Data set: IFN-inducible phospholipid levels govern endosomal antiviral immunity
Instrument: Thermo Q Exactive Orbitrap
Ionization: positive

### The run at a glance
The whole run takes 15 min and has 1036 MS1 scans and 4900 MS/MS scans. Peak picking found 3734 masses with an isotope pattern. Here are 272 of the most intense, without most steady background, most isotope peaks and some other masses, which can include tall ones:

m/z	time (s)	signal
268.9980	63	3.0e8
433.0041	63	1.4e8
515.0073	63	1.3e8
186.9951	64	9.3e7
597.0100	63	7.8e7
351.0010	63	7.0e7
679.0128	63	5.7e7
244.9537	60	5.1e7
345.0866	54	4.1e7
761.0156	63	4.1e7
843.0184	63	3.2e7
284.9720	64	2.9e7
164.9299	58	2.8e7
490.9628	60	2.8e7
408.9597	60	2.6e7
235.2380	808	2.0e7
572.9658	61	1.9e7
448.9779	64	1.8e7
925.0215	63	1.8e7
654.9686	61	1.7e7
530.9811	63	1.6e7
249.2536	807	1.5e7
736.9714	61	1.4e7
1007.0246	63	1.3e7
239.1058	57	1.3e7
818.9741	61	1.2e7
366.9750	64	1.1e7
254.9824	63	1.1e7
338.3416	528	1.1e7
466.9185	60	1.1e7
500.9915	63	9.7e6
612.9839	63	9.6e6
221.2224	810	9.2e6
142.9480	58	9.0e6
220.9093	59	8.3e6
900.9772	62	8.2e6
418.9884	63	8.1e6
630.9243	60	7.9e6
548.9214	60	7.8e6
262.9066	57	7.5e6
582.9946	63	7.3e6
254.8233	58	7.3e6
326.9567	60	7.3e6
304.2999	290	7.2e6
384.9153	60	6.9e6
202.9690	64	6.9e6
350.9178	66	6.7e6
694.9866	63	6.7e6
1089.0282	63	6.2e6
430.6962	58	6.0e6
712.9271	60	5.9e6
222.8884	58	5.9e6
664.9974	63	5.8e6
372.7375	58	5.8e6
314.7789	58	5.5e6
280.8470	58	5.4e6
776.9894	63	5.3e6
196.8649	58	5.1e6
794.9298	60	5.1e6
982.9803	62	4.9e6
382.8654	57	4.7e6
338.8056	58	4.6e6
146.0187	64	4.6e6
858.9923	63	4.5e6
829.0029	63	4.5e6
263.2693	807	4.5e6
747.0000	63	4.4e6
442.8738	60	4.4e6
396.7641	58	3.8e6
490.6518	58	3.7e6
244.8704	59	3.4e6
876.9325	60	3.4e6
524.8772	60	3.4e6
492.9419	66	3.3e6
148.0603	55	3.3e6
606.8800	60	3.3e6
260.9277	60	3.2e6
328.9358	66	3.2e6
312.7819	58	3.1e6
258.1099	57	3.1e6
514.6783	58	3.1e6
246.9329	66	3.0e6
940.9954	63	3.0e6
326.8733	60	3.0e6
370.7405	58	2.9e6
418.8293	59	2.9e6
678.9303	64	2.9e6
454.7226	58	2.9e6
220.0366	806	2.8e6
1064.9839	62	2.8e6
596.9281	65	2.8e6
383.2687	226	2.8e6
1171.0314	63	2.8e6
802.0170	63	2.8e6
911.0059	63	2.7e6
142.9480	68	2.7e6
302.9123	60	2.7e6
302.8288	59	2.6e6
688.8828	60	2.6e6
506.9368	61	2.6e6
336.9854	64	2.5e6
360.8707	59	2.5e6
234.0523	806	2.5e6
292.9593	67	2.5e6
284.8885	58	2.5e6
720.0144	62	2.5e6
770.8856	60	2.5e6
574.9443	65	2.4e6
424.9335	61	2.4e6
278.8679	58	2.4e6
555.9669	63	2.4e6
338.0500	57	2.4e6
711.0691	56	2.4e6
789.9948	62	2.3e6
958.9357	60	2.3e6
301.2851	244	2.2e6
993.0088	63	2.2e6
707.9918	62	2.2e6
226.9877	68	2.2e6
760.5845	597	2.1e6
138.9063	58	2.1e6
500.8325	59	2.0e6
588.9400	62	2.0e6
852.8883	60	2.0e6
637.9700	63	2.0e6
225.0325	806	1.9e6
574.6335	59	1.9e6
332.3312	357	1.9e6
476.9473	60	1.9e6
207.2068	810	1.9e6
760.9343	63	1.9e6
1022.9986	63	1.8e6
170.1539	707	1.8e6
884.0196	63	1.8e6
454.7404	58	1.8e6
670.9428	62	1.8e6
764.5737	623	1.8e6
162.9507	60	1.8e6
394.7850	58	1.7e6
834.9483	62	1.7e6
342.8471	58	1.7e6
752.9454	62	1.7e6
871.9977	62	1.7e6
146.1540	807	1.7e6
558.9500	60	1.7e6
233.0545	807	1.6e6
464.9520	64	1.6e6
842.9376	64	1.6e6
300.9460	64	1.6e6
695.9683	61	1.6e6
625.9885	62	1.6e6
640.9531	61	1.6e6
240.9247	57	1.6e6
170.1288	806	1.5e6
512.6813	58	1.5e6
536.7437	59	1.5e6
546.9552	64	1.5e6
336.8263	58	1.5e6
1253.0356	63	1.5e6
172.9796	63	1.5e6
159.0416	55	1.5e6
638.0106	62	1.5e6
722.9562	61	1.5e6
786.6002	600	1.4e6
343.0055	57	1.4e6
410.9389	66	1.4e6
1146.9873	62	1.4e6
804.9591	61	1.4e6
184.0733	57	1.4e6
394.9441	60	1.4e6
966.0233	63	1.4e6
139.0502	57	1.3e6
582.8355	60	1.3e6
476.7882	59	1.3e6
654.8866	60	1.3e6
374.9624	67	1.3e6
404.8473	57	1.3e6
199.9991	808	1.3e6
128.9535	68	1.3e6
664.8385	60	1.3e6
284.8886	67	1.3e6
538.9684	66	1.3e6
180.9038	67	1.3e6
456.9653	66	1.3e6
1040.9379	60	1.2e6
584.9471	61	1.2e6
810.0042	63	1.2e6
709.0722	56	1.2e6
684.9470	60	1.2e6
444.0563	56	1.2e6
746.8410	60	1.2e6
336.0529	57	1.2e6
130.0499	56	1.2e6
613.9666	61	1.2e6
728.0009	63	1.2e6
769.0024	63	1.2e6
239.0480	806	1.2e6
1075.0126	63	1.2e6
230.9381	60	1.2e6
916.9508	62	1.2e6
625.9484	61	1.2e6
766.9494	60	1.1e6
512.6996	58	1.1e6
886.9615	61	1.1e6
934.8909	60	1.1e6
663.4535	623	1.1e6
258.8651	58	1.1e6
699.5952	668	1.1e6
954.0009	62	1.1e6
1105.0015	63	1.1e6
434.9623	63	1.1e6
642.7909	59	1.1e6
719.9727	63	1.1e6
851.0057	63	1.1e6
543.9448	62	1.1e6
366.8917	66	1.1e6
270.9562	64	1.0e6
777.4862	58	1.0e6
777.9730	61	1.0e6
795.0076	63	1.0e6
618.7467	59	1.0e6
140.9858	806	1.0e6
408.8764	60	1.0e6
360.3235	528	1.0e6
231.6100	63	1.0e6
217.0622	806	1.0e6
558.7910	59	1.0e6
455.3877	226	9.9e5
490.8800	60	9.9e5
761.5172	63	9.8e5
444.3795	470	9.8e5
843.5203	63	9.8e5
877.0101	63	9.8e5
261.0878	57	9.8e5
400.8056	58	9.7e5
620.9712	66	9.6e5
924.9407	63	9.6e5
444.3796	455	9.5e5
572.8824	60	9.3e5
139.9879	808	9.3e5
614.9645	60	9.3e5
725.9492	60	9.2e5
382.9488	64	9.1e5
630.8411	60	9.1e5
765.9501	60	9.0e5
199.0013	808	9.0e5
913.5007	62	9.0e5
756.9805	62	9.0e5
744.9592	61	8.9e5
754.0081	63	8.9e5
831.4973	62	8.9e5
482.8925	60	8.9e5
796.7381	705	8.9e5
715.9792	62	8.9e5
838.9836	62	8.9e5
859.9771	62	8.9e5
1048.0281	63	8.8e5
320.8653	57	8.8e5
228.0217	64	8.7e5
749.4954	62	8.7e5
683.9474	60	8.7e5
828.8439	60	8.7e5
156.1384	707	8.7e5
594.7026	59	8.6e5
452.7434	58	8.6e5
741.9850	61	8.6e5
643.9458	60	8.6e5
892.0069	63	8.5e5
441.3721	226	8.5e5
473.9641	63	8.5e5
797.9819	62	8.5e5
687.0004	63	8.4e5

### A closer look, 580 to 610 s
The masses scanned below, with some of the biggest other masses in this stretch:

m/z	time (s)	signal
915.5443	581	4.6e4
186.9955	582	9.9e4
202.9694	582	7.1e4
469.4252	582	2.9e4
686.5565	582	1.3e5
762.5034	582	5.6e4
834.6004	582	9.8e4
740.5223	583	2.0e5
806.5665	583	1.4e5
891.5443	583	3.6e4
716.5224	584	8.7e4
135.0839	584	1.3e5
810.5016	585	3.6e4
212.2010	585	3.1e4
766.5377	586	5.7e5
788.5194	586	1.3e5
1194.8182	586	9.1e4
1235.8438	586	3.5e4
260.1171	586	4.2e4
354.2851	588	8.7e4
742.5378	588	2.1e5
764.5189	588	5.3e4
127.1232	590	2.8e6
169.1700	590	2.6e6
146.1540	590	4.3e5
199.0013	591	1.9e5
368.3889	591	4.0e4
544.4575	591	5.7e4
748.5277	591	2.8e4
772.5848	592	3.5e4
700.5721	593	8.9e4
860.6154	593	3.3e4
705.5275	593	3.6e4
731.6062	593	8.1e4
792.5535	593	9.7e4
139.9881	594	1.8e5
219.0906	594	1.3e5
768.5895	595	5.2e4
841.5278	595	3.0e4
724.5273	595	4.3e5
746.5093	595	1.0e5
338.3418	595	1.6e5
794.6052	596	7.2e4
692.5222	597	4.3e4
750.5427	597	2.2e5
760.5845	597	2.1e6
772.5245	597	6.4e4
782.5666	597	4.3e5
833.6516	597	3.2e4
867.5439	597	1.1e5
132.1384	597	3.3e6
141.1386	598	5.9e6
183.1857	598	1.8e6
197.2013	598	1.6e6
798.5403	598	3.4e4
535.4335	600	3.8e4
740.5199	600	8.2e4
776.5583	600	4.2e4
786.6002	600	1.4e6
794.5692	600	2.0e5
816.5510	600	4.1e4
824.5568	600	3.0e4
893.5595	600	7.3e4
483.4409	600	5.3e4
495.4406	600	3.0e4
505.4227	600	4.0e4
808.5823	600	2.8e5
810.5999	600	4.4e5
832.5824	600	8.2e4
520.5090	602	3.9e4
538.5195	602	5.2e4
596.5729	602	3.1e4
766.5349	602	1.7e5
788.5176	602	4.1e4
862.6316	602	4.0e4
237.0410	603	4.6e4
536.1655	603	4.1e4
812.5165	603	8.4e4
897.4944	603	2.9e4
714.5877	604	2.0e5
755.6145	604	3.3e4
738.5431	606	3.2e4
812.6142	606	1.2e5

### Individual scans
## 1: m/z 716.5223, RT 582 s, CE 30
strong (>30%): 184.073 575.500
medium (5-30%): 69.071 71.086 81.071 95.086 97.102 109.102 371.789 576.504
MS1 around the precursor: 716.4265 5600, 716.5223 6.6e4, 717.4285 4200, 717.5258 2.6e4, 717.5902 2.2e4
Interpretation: Assigned ions: 184.073 C5H15NO4P+, 81.071 C6H9+. Composition C39H75NO8P+; not identified further. Likely class: Glycerophospholipids.

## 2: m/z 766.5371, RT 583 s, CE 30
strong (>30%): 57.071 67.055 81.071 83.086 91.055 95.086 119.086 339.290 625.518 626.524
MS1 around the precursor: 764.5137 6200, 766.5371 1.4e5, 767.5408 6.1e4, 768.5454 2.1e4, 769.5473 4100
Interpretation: Assigned product ions: 339.290 C21H39O3+, 95.086 C7H11+, 91.055 C7H7+, 83.086 C6H11+, 81.071 C6H9+, 67.055 C5H7+. Composition C43H77NO8P+; not identified further.

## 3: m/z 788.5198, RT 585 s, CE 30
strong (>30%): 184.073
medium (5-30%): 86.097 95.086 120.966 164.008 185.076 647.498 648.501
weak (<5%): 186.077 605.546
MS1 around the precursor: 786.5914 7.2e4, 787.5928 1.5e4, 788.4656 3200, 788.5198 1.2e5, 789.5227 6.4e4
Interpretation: Comes out with scan 2, and together they fit one molecule, C43H76NO8P, as [M+H]+ there and [M+Na]+ here. So this ion is probably C43H76NNaO8P+.

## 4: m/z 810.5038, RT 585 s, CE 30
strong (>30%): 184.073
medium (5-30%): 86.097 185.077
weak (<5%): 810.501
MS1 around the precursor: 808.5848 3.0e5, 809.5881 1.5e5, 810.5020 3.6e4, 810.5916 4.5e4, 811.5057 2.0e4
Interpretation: Comes out with scan 2, and the two masses fit one molecule, C43H76NO8P, as [M+H]+ there and [M+2Na-H]+ here. From this scan alone: Best ion formula, uncertain: C45H74NNaO8P+. This spectrum alone may not be enough to confirm it. The spectrum may be mixed.

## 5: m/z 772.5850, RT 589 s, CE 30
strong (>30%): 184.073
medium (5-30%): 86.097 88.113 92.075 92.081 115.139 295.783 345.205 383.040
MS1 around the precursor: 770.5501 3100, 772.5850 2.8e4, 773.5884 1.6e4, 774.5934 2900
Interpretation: Peaks explained: 184.073 C5H15NO4P+, 88.113 C5H14N+, 86.097 C5H12N+. Best ion formula, uncertain: C43H83NO8P+. Likely class: Glycerophospholipids.

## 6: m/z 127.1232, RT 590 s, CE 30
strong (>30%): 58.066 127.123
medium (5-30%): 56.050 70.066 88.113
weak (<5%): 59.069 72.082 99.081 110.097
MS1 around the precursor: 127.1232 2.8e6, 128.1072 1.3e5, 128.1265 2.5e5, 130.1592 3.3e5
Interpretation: Peaks explained: 70.066 C4H8N+, 58.066 C3H8N+, 56.050 C3H6N+. C7H15N2+; most likely C7H14N2 as [M+H]+. No structure assigned.

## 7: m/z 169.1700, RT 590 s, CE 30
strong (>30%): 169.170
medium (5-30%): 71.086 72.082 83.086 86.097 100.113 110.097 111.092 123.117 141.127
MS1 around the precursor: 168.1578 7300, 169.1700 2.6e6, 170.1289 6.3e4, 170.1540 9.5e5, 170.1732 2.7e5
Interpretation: Fragment formulas: 123.117 C9H15+, 100.113 C6H14N+, 86.097 C5H12N+, 71.086 C5H11+. Best ion formula, uncertain: C10H21N2+.

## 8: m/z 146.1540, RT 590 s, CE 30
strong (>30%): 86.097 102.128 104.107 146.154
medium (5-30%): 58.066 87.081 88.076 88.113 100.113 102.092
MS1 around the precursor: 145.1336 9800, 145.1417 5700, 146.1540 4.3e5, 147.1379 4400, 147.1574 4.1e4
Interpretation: Fragments: 104.107 C5H14NO+, 102.128 C6H16N+, 86.097 C5H12N+, 58.066 C3H8N+. Composition C8H20NO+; not identified further.

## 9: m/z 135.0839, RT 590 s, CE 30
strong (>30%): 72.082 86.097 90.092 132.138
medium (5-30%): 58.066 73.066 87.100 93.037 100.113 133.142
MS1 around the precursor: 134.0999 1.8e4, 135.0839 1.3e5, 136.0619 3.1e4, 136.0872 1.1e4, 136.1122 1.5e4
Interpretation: Losses from the precursor: C3H6 to 93.037. Low-mass fragments fit 73.066 C4H9O+, 72.082 C4H10N+.

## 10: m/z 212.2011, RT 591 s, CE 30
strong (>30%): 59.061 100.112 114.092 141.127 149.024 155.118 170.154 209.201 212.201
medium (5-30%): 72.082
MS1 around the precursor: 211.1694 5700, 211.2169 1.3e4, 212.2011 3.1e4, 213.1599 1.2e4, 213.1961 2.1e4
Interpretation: Fragments: 170.154 C10H20NO+, 114.092 C6H12NO+, 100.112 C6H14N+. C13H26NO+; most likely C13H25NO as [M+H]+. No structure assigned.

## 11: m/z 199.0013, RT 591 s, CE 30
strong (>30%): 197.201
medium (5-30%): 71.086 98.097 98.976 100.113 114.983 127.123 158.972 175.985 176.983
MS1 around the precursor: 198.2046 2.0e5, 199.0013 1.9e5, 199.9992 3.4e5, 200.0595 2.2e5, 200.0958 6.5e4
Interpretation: Unknown. The spectrum may be mixed.

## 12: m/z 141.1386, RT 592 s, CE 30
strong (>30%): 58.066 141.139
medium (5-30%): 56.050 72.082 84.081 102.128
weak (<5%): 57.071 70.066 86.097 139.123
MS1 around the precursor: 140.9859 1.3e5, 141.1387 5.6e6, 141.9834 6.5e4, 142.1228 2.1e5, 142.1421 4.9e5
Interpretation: Assigned ions: 84.081 C5H10N+, 72.082 C4H10N+, 58.066 C3H8N+. C8H17N2+; most likely C8H16N2 as [M+H]+. No structure assigned.

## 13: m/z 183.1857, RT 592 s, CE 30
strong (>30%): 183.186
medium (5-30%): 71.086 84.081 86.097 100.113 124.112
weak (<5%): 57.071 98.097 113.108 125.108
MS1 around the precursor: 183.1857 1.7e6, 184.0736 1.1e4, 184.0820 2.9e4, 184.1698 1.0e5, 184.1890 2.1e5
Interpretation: Assigned ions: 124.112 C8H14N+, 100.113 C6H14N+, 98.097 C6H12N+, 86.097 C5H12N+, 84.081 C5H10N+, 71.086 C5H11+. Composition C11H23N2+; not identified further.

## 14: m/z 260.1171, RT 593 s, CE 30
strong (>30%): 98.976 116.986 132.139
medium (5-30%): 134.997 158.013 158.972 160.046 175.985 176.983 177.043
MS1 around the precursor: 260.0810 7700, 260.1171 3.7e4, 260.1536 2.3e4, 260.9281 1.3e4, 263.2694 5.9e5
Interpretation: Low-mass fragments fit 132.139 C7H18NO+. The spectrum may be mixed.

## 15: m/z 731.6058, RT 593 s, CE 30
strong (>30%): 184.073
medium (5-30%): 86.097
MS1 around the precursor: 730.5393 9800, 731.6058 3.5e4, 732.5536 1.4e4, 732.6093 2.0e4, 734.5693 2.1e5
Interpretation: Assigned ions: 184.073 C5H15NO4P+, 86.097 C5H12N+. Composition C41H84N2O6P+; not identified further.

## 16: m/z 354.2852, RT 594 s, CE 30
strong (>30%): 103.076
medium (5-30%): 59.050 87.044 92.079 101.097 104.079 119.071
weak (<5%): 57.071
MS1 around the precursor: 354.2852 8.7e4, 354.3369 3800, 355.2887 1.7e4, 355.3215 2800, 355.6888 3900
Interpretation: Fragments: 103.076 C5H11O2+, 87.044 C4H7O2+, 59.050 C3H7O+. C17H40NO6+; most likely C17H36O6 as [M+NH4]+. No structure assigned.
Structure candidates for C17H36O6 [M+NH4]+, most likely first: CCCCOCCOCCOCOCCOCCOCCCC, p=41%; other, p=59%

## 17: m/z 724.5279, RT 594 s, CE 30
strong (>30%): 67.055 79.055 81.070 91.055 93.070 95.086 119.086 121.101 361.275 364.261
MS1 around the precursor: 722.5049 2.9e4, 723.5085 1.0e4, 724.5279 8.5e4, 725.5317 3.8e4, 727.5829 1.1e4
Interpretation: Assigned ions: 361.275 C23H37O3+, 93.070 C7H9+, 91.055 C7H7+, 81.070 C6H9+, 79.055 C6H7+, 67.055 C5H7+. Composition C41H75NO7P+; not identified further. Likely class: Glycerophospholipids.

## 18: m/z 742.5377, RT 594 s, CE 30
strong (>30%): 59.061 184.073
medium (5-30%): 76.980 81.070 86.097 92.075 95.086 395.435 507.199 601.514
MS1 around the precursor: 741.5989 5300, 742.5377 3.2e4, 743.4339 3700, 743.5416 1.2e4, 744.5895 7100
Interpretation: Fragment formulas: 184.073 C5H15NO4P+, 95.086 C7H11+, 86.097 C5H12N+, 81.070 C6H9+. Composition C41H77NO8P+; not identified further.

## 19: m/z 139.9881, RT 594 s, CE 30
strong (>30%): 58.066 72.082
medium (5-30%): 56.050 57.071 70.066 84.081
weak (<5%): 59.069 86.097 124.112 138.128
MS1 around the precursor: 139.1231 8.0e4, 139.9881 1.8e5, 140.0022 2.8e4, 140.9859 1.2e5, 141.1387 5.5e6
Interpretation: No annotation.

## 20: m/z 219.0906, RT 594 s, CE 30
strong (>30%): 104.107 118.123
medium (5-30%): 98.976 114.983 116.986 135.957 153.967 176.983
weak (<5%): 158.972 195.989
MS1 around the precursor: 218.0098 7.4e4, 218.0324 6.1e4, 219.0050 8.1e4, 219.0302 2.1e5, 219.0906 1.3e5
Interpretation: Low-mass fragments fit 118.123 C6H16NO+, 104.107 C5H14NO+. Often a marker: 104.107 (choline); isomers are possible. The spectrum may be mixed.

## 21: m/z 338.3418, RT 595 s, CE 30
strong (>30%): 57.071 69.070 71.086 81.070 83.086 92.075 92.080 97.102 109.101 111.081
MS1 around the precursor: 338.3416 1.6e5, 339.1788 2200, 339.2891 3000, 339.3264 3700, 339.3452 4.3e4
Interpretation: Peaks explained: 97.102 C7H13+, 83.086 C6H11+, 81.070 C6H9+. Tentatively the lipid FA 22:1 amide (C22H43NO, [M+H]+).

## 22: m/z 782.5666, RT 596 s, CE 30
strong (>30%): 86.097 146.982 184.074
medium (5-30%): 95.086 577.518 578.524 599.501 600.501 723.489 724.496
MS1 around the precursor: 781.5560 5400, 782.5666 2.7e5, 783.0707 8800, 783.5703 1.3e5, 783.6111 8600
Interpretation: Fragment formulas: 146.982 C2H5NaO4P+, 95.086 C7H11+, 86.097 C5H12N+. C42H82NNaO8P+; most likely C42H82NO8P as [M+Na]+. No structure assigned. Likely class: Glycerophospholipids.

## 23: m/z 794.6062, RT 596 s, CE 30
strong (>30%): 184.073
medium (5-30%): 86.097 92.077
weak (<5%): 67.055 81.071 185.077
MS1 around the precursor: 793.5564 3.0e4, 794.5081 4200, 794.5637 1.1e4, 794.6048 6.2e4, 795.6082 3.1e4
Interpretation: [M+H]+ of PC O-38:5, C46H84NO7P (rule-based lipid annotation).

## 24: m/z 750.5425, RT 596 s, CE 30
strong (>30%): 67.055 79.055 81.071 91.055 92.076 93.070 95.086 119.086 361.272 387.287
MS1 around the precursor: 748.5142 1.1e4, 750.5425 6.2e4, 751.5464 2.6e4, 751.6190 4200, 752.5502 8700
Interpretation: Assigned product ions: 95.086 C7H11+, 93.070 C7H9+, 91.055 C7H7+, 81.071 C6H9+, 79.055 C6H7+, 67.055 C5H7+. Composition C43H77NO7P+; not identified further.

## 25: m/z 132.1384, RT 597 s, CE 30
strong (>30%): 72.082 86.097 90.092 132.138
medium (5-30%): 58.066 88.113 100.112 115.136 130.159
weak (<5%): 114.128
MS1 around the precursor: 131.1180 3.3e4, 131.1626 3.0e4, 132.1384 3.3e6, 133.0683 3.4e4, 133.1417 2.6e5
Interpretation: Assigned ions: 90.092 C4H12NO+, 86.097 C5H12N+, 72.082 C4H10N+. Composition C7H18NO+; not identified further.

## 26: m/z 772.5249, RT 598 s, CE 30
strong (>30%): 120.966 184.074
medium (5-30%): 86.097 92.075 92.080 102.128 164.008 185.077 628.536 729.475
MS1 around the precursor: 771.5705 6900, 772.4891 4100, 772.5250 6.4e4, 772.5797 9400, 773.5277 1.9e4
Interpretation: Composition C43H76NNaO7P+; not identified further. Another ion of the same compound would help confirm this.

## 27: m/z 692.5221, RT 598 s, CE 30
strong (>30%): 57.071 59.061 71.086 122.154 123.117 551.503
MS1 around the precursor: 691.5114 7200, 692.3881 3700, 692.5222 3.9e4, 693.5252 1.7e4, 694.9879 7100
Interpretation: Fragment formulas: 123.117 C9H15+, 71.086 C5H11+, 57.071 C4H9+. PE 32:0, C37H74NO8P, [M+H]+; phosphatidylethanolamine by its class-specific fragments.

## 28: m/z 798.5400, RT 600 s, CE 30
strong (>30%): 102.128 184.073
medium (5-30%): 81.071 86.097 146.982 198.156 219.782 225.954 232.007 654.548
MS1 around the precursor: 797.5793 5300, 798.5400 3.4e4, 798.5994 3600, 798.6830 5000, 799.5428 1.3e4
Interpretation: Elutes with scan 22, and the two masses fit one molecule, C42H82NO8P, as [M+Na]+ there and [M+K]+ here. Probably PC 34:1, C42H82NO8P, as [M+K]+. Another ion of the same compound would help confirm this.

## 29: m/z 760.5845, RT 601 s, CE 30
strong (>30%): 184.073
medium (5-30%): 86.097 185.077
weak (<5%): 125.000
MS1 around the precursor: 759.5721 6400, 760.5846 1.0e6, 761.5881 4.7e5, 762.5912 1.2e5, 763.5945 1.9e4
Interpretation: Elutes with scan 28, and the two masses fit one molecule, C42H82NO8P, as [M+K]+ there and [M+H]+ here. Fragment formulas: 184.073 C5H15NO4P+, 86.097 C5H12N+. PC 34:1, C42H82NO8P, [M+H]+; phosphatidylcholine by its class-specific fragments.

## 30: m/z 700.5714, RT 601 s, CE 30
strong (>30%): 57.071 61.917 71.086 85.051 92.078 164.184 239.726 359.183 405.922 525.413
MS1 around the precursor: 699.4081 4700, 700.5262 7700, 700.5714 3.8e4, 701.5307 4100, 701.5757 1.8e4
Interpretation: Best ion formula, uncertain: C40H78NO8+. A better scan would help confirm this.

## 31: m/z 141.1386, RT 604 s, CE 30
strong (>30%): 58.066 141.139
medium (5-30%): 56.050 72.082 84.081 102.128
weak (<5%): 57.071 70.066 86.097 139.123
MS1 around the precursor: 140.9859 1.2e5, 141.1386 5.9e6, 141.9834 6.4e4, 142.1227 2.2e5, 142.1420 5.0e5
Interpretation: Fragment formulas: 102.128 C6H16N+, 84.081 C5H10N+, 72.082 C4H10N+, 58.066 C3H8N+. C8H17N2+; most likely C8H16N2 as [M+H]+. No structure assigned.

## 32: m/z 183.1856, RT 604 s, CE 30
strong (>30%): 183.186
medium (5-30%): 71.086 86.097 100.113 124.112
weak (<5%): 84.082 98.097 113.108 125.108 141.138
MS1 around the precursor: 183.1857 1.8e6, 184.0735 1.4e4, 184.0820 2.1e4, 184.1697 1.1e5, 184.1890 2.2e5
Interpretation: Assigned ions: 100.113 C6H14N+, 71.086 C5H11+. Composition C11H23N2+; not identified further.

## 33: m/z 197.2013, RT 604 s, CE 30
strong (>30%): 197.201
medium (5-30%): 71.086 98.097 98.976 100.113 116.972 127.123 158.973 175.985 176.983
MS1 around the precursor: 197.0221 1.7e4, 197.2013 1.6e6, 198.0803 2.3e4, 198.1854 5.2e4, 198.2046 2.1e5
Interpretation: Best ion formula, uncertain: C12H25N2+. This spectrum alone may not be enough to confirm it.

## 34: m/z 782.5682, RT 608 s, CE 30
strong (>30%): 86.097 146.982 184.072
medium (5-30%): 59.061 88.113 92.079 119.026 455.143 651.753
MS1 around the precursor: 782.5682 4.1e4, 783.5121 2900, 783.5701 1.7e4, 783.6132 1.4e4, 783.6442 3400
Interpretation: Comes out with scan 28, and together they fit one molecule, C42H82NO8P, as [M+K]+ there and [M+Na]+ here. So this ion is probably C42H82NNaO8P+.

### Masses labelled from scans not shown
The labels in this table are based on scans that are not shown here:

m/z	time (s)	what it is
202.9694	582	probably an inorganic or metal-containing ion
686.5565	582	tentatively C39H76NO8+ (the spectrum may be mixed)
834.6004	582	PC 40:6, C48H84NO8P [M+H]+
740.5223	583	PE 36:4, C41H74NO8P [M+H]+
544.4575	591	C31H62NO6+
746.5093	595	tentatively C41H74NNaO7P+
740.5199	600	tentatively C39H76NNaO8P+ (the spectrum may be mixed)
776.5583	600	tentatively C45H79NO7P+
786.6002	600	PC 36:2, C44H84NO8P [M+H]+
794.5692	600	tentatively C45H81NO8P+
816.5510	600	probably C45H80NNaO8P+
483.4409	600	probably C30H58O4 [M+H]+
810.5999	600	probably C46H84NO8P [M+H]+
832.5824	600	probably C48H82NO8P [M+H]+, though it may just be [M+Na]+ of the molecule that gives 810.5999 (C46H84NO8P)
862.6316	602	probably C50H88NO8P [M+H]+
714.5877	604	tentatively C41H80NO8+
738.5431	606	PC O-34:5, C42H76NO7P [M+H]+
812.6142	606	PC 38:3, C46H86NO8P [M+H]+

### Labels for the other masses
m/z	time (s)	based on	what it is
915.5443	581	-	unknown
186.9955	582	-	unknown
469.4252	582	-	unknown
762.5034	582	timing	probably [M+Na]+ of the molecule that gives 740.5223 (PE 36:4)
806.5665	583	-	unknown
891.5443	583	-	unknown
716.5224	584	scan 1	C39H75NO8P+
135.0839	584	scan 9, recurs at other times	unknown (perhaps background, or a peak's tail)
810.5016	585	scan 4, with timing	tentatively C45H74NNaO8P+ (the spectrum may be mixed), though it may just be [M+2Na-H]+ of the molecule that gives 766.5377 (C43H76NO8P)
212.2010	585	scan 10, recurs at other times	probably C13H25NO [M+H]+ (perhaps background, or a peak's tail)
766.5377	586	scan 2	C43H77NO8P+, which with 788.5194 fits [M+H]+ of C43H76NO8P
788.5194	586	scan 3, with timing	probably [M+Na]+ of the molecule that gives 766.5377 (C43H76NO8P)
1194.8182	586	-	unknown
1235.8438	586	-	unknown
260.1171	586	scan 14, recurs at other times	unknown (perhaps background, or a peak's tail)
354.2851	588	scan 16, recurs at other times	probably C17H36O6 [M+NH4]+ (perhaps background, or a peak's tail)
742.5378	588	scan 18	C41H77NO8P+
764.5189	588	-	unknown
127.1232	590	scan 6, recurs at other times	probably C7H14N2 [M+H]+ (perhaps background, or a peak's tail)
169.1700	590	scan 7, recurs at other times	tentatively C10H21N2+ (perhaps background, or a peak's tail)
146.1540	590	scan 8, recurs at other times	C8H20NO+ (perhaps background, or a peak's tail)
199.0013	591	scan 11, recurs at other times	unknown (perhaps background, or a peak's tail)
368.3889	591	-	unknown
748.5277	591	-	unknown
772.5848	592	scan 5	tentatively C43H83NO8P+
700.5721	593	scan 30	tentatively C40H78NO8+
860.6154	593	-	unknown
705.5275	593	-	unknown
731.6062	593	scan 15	C41H84N2O6P+
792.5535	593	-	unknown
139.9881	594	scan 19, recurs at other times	unknown (perhaps background, or a peak's tail)
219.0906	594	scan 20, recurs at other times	unknown (perhaps background, or a peak's tail)
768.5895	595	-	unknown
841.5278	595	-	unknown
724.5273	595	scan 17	C41H75NO7P+
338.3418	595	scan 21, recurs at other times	tentatively FA 22:1 amide, C22H43NO [M+H]+, usually a lab contaminant (perhaps background, or a peak's tail)
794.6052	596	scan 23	PC O-38:5, C46H84NO7P [M+H]+
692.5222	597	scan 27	PE 32:0, C37H74NO8P [M+H]+
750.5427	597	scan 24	C43H77NO7P+
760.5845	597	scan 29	PC 34:1, C42H82NO8P [M+H]+
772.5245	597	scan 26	probably C43H76NNaO7P+
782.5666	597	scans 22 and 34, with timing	probably [M+Na]+ of the molecule that gives 760.5845 (PC 34:1)
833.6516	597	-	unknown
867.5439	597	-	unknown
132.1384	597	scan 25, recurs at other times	C7H18NO+ (perhaps background, or a peak's tail)
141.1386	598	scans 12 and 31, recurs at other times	probably C8H16N2 [M+H]+ (perhaps background, or a peak's tail)
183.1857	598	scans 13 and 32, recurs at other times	C11H23N2+ (perhaps background, or a peak's tail)
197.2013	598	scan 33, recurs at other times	tentatively C12H25N2+ (perhaps background, or a peak's tail)
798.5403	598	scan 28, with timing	probably [M+K]+ of the molecule that gives 760.5845 (PC 34:1)
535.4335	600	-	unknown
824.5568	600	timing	probably [M+K]+ of the molecule that gives 786.6002 (PC 36:2)
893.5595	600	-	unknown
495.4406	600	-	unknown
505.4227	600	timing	probably [M+Na]+ of the molecule that gives 483.4409 (C30H58O4)
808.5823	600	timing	probably [M+Na]+ of the molecule that gives 786.6002 (PC 36:2)
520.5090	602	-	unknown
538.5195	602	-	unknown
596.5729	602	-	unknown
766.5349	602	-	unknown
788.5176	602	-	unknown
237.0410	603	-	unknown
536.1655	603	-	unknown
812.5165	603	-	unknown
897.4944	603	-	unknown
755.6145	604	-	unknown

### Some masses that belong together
- At 583 s, 2 masses probably come from one molecule, PE 36:4 (C41H74NO8P): 740.5223 [M+H]+ and 762.5034 [M+Na]+.
- At 586 s, 2 masses probably come from one molecule, C43H76NO8P: 766.5377 [M+H]+ and 788.5194 [M+Na]+.
- At 597 s, 3 masses probably come from one molecule, PC 34:1 (C42H82NO8P): 760.5845 [M+H]+, 782.5666 [M+Na]+ and 798.5403 [M+K]+.
- At 600 s, 3 masses probably come from one molecule, PC 36:2 (C44H84NO8P): 786.6002 [M+H]+, 808.5823 [M+Na]+ and 824.5568 [M+K]+.
- At 600 s, 2 masses probably come from one molecule, C30H58O4: 483.4409 [M+H]+ and 505.4227 [M+Na]+.